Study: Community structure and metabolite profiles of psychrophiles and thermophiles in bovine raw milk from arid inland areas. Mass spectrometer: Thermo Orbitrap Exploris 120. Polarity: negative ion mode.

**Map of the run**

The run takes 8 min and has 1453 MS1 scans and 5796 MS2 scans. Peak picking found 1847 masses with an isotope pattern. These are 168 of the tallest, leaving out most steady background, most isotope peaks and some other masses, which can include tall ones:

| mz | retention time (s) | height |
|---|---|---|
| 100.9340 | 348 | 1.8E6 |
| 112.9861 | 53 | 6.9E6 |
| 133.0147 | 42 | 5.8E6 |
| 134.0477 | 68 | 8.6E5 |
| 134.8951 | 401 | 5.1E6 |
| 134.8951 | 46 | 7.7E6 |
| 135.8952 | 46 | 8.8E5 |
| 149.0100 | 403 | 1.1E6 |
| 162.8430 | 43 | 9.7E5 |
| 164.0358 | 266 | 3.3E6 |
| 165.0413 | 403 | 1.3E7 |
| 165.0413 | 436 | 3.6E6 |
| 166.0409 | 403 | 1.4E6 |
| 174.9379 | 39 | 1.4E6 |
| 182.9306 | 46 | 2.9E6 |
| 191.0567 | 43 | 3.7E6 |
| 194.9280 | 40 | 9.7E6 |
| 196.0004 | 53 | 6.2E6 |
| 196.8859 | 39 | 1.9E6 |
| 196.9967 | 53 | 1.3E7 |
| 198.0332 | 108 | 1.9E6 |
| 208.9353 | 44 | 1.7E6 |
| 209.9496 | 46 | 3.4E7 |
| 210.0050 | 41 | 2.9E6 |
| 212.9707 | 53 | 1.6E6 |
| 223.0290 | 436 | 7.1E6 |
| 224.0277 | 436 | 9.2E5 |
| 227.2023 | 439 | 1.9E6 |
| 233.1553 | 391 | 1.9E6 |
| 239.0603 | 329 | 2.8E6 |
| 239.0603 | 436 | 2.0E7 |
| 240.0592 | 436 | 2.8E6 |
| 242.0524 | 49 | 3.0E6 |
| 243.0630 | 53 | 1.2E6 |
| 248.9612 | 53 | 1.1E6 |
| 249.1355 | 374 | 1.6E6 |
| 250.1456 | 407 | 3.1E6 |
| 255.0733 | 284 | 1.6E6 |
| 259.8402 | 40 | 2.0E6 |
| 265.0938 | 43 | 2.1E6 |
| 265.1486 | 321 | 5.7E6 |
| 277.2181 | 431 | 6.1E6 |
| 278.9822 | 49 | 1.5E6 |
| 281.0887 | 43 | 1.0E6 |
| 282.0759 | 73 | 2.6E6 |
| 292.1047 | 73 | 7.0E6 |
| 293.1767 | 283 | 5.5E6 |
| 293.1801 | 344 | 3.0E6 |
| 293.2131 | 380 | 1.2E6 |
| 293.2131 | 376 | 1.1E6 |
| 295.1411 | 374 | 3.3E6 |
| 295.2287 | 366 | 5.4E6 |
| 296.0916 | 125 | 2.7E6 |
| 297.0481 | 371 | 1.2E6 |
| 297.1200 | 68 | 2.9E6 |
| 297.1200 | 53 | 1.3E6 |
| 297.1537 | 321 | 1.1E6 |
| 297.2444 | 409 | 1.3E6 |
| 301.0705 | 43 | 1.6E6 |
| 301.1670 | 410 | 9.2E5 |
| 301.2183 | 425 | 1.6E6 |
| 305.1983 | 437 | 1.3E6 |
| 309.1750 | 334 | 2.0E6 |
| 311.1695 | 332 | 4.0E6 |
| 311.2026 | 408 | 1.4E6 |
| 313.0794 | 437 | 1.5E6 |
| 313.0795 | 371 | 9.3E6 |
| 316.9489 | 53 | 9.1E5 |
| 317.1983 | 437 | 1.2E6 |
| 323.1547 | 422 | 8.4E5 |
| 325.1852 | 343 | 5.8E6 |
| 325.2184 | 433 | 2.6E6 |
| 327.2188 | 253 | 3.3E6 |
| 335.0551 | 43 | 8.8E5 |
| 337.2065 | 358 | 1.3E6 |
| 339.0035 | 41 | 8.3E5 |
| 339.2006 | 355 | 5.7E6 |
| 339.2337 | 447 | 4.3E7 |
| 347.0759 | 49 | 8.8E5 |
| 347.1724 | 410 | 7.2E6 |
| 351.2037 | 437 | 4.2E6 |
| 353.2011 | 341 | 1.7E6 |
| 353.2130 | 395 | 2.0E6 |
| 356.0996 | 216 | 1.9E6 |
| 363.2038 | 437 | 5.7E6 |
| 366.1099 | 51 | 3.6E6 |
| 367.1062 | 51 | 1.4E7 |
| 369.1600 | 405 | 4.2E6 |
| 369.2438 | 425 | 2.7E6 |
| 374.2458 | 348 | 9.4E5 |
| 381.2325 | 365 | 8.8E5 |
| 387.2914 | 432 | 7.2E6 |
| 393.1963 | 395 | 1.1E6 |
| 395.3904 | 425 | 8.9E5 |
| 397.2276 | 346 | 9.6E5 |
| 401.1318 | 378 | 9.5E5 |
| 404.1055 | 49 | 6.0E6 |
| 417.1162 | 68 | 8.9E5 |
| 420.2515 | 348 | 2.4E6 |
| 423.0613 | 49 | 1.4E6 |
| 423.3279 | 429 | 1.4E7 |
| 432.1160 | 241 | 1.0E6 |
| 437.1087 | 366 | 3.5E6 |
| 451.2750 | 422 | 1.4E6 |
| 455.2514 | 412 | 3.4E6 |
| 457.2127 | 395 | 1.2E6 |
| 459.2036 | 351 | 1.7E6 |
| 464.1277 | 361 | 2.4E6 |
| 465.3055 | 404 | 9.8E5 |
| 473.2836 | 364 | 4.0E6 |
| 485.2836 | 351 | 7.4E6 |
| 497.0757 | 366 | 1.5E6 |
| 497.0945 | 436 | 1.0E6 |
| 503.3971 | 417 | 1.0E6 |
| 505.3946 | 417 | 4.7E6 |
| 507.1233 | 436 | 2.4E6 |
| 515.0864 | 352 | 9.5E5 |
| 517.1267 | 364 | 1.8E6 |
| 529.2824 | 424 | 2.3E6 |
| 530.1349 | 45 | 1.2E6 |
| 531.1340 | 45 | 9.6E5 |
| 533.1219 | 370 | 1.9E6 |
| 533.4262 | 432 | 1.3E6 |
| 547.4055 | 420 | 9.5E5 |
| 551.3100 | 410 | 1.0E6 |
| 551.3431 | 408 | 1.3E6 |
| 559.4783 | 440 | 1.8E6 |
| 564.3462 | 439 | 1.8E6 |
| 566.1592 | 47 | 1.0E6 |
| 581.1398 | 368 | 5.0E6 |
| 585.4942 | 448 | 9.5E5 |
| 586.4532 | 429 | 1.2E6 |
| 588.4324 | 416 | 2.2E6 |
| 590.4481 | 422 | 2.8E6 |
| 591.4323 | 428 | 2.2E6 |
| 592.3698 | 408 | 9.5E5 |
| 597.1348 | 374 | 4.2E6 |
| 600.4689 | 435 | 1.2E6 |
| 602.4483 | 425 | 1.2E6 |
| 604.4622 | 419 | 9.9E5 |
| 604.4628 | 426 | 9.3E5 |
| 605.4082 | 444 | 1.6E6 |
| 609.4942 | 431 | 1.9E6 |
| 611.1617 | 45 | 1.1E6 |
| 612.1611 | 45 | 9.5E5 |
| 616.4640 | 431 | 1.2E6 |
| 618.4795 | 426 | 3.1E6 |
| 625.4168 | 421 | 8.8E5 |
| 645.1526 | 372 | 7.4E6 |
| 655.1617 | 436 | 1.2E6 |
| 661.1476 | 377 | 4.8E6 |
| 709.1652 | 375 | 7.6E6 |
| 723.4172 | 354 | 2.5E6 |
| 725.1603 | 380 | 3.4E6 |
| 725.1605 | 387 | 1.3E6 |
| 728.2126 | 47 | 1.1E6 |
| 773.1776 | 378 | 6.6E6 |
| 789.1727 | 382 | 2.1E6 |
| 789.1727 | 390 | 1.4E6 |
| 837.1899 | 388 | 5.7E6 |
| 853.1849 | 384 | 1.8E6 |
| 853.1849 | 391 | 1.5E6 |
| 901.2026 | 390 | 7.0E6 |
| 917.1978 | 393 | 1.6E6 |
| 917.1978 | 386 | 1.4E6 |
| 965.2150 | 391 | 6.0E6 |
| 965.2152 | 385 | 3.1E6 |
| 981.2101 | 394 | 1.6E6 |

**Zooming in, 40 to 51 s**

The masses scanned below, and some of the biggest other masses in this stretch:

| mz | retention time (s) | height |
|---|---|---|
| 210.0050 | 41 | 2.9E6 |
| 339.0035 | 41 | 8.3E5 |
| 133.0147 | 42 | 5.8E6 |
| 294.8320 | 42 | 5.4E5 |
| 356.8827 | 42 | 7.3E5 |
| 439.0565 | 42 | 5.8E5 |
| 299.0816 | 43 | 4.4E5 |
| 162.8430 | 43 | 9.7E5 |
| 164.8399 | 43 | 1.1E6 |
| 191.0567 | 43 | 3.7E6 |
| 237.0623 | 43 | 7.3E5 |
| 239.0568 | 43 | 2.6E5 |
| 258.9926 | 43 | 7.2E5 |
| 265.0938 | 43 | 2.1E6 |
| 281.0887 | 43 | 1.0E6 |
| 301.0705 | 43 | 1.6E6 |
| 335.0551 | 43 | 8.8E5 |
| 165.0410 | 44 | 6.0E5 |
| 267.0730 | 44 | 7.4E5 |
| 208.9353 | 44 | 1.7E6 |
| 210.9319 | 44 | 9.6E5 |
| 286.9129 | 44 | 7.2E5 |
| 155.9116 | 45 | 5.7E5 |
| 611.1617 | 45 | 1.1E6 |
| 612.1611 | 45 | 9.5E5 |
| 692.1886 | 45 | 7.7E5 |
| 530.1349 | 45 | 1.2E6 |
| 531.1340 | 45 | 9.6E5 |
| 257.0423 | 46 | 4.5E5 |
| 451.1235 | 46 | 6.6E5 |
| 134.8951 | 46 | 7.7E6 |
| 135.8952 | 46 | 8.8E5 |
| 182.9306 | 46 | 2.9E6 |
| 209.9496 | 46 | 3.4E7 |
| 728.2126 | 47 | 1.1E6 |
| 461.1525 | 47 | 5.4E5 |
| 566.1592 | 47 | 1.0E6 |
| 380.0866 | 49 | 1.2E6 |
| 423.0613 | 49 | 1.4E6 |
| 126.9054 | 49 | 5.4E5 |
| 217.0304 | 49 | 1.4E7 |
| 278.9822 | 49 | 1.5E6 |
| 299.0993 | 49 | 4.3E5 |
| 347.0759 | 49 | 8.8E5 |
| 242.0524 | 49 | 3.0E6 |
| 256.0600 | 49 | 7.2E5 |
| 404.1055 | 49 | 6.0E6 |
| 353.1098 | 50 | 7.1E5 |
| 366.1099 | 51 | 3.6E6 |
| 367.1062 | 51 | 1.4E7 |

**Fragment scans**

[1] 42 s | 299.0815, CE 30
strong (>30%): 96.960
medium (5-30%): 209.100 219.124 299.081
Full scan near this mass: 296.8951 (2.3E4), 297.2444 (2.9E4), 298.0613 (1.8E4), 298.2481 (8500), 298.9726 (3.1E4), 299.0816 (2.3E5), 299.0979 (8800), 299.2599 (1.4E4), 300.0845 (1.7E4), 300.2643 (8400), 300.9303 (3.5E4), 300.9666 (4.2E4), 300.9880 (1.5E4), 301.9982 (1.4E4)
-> Tentative composition C10H19O8S-.
Annotated peaks:
  299.081 = C10H19O8S- precursor
  219.124 = C10H19O5- (SO3 lost)
  96.960 = HO4S-

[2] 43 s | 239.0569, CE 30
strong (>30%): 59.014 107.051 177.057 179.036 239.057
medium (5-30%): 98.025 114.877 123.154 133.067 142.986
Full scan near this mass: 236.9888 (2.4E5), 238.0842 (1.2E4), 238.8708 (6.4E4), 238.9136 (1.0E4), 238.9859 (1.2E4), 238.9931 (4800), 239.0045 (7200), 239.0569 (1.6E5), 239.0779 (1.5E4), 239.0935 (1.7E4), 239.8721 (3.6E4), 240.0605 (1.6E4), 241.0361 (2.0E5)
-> The ion is C11H11O6-.
Annotated peaks:
  239.057 = C11H11O6- precursor
  179.036 = C9H7O4- (C2H4O2 lost)
  177.057 = C10H9O3- (CH2O3 lost)
  133.067 = C9H9O-
  107.051 = C7H7O-
  59.014 = C2H3O2-

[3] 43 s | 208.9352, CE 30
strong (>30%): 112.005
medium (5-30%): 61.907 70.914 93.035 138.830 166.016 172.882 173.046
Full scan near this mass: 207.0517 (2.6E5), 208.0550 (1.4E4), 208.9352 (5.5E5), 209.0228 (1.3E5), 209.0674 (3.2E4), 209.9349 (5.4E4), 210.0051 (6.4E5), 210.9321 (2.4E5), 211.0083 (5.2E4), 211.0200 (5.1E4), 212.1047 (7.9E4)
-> Tentative composition C5H3Cl2N2OS-. This scan alone may not settle the call. Much of the strong signal is not assigned to this ion.

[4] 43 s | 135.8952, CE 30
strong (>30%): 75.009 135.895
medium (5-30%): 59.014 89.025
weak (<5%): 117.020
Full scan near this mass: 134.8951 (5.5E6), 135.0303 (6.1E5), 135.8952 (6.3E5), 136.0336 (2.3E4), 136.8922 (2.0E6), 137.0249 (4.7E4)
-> No annotation.

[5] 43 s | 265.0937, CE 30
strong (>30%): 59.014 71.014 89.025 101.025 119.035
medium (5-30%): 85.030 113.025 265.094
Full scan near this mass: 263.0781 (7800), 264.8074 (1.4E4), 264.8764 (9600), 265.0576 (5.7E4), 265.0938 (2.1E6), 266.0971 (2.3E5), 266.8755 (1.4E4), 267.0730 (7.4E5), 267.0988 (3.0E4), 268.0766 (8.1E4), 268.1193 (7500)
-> The ion is C10H17O8-.
Annotated peaks:
  265.094 = C10H17O8- precursor
  119.035 = C4H7O4-
  113.025 = C5H5O3-
  101.025 = C4H5O3-
  89.025 = C3H5O3-
  85.030 = C4H5O2-
  71.014 = C3H3O2-
  59.014 = C2H3O2-

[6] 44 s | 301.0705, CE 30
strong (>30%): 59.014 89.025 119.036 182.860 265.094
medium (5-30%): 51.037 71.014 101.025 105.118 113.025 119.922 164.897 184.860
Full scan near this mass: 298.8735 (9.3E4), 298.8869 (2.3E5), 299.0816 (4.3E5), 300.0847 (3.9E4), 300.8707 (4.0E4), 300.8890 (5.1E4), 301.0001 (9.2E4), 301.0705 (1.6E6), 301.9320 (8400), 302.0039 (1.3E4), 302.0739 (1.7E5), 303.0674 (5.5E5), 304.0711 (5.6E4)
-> C10H18ClO8-; most likely C10H18O8 as [M+Cl]-. No structure assigned. This ion alone may not settle the call.
Annotated peaks:
  265.094 = C10H17O8- (HCl lost)
  119.036 = C4H7O4-
  113.025 = C5H5O3-
  101.025 = C4H5O3-
  89.025 = C3H5O3-
  71.014 = C3H3O2-
  59.014 = C2H3O2-

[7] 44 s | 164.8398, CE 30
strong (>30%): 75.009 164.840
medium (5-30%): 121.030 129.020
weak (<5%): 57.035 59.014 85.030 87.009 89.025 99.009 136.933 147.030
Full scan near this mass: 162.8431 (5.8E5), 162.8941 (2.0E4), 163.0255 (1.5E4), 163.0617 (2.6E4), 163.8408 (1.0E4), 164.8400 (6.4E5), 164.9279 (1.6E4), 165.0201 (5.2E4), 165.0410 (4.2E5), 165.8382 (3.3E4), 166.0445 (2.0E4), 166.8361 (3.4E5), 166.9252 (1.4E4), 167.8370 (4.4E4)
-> Unknown.

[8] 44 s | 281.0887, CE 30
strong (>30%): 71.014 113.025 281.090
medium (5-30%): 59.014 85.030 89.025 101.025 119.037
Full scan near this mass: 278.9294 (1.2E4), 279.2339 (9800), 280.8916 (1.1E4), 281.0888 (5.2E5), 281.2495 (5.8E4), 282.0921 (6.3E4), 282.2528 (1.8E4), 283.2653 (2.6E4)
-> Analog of Difructose anhydride III (OCC1OC2(COC3(CO)OC(CO)C(O)C3O2)C(O)C1O); mass difference -42.0106, -C2H2O. (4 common, 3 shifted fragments) Likely C10H18O9, observed as [M-H]-. The scaffold is a hypothesis.
Annotated peaks:
  281.090 = C10H17O9- precursor
  113.025 = C5H5O3-
  101.025 = C4H5O3-
  89.025 = C3H5O3-
  85.030 = C4H5O2-
  71.014 = C3H3O2-
  59.014 = C2H3O2-

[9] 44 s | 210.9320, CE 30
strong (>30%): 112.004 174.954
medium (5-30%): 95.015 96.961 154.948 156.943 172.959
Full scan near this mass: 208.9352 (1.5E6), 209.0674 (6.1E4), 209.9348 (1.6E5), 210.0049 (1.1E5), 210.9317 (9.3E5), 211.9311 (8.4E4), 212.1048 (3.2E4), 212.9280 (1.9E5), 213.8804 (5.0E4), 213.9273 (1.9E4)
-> Reads as inorganic or metal-containing ion.

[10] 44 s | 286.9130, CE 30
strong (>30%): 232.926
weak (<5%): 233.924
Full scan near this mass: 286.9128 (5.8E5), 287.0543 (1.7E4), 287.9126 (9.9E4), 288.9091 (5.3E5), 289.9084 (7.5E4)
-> Reads as inorganic or metal-containing ion.

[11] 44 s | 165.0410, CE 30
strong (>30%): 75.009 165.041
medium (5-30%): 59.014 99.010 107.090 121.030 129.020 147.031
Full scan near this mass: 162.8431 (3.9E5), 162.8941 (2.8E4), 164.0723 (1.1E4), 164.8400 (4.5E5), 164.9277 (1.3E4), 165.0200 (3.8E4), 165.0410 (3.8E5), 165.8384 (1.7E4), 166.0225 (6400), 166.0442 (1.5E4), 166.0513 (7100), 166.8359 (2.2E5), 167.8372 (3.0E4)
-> [M-H]- of C5H10O6, probably Xylonic acid, O=C(O)C(O)C(O)C(O)CO. The spectrum may be mixed.
Annotated peaks:
  165.041 = C5H9O6- precursor
  147.031 = C5H7O5- (H2O lost)
  129.020 = C5H5O4- (2 H2O lost)
  99.010 = C4H3O3-
  75.009 = C2H3O3- (C3H6O3 lost)
  59.014 = C2H3O2- acetate or sugar cross-ring ion
Chance of each structure for C5H10O6 [M-H]-:
  0.76 Xylonic acid, O=C(O)C(O)C(O)C(O)CO
  0.24 none of these

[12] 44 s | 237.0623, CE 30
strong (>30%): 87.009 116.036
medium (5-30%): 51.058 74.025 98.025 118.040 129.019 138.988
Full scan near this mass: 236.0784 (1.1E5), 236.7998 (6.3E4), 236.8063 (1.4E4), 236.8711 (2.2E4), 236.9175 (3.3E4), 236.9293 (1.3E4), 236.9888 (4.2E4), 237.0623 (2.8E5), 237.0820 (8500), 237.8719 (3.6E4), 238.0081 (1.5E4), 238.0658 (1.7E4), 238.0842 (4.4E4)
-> Tentative composition C8H13O8-.
Annotated peaks:
  129.019 = C5H5O4-
  87.009 = C3H3O3-

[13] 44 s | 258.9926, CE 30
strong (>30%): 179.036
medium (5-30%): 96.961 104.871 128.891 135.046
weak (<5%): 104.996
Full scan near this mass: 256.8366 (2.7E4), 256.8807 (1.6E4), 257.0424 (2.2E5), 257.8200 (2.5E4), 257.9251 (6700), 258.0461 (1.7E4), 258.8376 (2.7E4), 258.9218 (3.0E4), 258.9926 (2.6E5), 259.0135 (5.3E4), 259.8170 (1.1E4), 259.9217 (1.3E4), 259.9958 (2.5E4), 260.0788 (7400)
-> C9H7O7S-; most likely C9H8O7S as [M-H]-. No structure assigned.
Annotated peaks:
  179.036 = C9H7O4- (SO3 lost)
  135.046 = C8H7O2-
  96.961 = HO4S-

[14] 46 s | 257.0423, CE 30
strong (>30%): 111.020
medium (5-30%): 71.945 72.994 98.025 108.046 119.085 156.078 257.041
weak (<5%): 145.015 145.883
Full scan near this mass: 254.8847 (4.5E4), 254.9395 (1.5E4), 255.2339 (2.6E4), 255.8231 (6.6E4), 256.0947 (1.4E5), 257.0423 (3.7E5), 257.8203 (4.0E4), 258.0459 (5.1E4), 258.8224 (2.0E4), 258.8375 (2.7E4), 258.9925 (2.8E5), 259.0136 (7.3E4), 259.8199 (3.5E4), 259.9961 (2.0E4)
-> C9H9N2O7-; most likely C9H10N2O7 as [M-H]-. No structure assigned.
Annotated peaks:
  257.041 = C9H9N2O7- precursor
  145.015 = C5H5O5-
  111.020 = C4H3N2O2-
  108.046 = C6H6NO-
  98.025 = C4H4NO2-
  72.994 = C2HO3-
Chance of each structure for C9H10N2O7 [M-H]-:
  0.50 O=C(O)C1OC(n2ccc(=O)[nH]c2=O)C(O)C1O
  0.50 none of these

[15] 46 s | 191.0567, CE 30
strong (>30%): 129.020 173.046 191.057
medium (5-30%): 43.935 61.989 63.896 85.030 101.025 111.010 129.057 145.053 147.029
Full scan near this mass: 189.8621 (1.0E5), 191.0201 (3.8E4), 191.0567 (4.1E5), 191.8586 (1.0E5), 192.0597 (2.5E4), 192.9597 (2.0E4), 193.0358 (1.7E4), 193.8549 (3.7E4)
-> The ion is C7H11O6-.
Annotated peaks:
  191.057 = C7H11O6- precursor
  173.046 = C7H9O5- (H2O lost)
  129.057 = C6H9O3- (CH2O3 lost)
  129.020 = C5H5O4- (C2H6O2 lost)
  111.010 = C5H3O3-
  101.025 = C4H5O3- (C3H6O3 lost)
  85.030 = C4H5O2-

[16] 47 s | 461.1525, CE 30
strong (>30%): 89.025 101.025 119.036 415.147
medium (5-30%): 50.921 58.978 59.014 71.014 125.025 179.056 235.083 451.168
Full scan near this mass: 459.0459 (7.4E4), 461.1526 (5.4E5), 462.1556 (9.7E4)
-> The ion is C16H29O15-.
Annotated peaks:
  415.147 = C15H27O13- (CH2O2 lost)
  235.083 = C9H15O7-
  179.056 = C6H11O6-
  125.025 = C6H5O3-
  119.036 = C4H7O4-
  101.025 = C4H5O3-
  89.025 = C3H5O3-
  71.014 = C3H3O2-
  59.014 = C2H3O2-

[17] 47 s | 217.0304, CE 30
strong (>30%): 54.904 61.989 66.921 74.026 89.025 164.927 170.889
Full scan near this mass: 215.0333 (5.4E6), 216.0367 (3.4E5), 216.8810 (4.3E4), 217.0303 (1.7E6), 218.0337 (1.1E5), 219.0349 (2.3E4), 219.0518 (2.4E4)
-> Tentative composition C5H12O7P-. What was isolated is the M+2 isotope of that ion.

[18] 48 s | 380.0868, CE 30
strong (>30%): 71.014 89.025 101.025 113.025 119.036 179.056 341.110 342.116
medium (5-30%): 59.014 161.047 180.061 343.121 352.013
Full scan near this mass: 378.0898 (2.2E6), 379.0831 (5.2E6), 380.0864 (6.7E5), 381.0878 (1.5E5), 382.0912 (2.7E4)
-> Not annotated.

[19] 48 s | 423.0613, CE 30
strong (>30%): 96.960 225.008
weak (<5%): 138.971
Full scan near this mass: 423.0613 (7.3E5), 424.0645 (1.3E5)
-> The ion is C15H19O12S-.
Annotated peaks:
  225.008 = C6H9O7S-
  138.971 = C2H3O5S-
  96.960 = HO4S-

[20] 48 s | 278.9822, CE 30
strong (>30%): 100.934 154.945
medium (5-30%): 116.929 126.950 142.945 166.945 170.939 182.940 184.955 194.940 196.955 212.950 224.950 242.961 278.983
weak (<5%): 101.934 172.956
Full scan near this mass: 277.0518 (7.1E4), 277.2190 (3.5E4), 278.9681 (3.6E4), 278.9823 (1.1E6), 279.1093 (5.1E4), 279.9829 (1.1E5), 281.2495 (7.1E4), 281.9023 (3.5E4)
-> Reads as inorganic or metal-containing ion.

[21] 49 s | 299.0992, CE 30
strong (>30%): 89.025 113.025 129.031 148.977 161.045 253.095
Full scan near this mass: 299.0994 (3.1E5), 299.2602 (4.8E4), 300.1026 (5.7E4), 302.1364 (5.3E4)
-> The ion is C10H19O10-.
Annotated peaks:
  253.095 = C9H17O8- (CH2O2 lost)
  161.045 = C6H9O5-
  113.025 = C5H5O3-
  89.025 = C3H5O3-

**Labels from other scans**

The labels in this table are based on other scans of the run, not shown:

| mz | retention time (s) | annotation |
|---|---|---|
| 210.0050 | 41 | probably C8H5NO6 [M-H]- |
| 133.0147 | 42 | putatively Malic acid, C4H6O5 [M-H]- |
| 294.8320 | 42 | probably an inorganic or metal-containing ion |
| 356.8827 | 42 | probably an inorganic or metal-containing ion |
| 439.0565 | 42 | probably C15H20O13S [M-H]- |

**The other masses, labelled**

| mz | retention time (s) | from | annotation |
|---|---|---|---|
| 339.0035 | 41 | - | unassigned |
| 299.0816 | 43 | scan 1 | tentatively C10H19O8S- |
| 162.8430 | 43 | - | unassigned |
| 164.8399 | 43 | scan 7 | unassigned |
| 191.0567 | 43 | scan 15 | C7H11O6- |
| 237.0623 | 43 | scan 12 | tentatively C8H13O8- |
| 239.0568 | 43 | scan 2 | C11H11O6- |
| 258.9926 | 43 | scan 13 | probably C9H8O7S [M-H]- |
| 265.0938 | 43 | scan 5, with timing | probably [M-H]- of the molecule that gives 301.0705 (C10H18O8) |
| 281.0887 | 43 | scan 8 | probably C10H18O9 [M-H]- |
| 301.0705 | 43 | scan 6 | probably C10H18O8 [M+Cl]- |
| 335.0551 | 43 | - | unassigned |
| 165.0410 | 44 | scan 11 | likely Xylonic acid, C5H10O6 [M-H]- (the spectrum may be mixed) |
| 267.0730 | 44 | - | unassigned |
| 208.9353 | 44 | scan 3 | tentatively C5H3Cl2N2OS- (the spectrum may be mixed) |
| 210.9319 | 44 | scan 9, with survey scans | probably an isotope peak of 208.9353 |
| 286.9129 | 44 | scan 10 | probably an inorganic or metal-containing ion |
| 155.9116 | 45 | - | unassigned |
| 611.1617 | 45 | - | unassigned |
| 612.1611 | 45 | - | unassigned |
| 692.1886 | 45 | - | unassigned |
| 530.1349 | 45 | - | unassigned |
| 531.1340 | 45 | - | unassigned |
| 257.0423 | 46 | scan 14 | probably C9H10N2O7 [M-H]- |
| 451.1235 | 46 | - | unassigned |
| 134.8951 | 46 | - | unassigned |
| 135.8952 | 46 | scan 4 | unassigned |
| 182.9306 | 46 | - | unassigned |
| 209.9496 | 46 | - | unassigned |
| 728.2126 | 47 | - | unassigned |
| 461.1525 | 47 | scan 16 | C16H29O15- |
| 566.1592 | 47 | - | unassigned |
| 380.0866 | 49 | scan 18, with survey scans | probably an isotope peak of 377.0865 |
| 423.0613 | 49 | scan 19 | C15H19O12S- |
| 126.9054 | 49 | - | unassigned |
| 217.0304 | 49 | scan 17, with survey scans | probably an isotope peak of 215.0334 |
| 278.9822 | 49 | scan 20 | probably an inorganic or metal-containing ion |
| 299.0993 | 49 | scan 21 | C10H19O10- |
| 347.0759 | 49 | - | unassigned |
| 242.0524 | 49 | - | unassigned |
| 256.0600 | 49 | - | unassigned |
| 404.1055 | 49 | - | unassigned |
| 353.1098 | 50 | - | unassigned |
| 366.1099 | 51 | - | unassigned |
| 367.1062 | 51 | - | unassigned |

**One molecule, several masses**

- At 43 s, 2 masses probably come from one molecule, C10H18O8: 301.0705 [M+Cl]- and 265.0938 [M-H]-.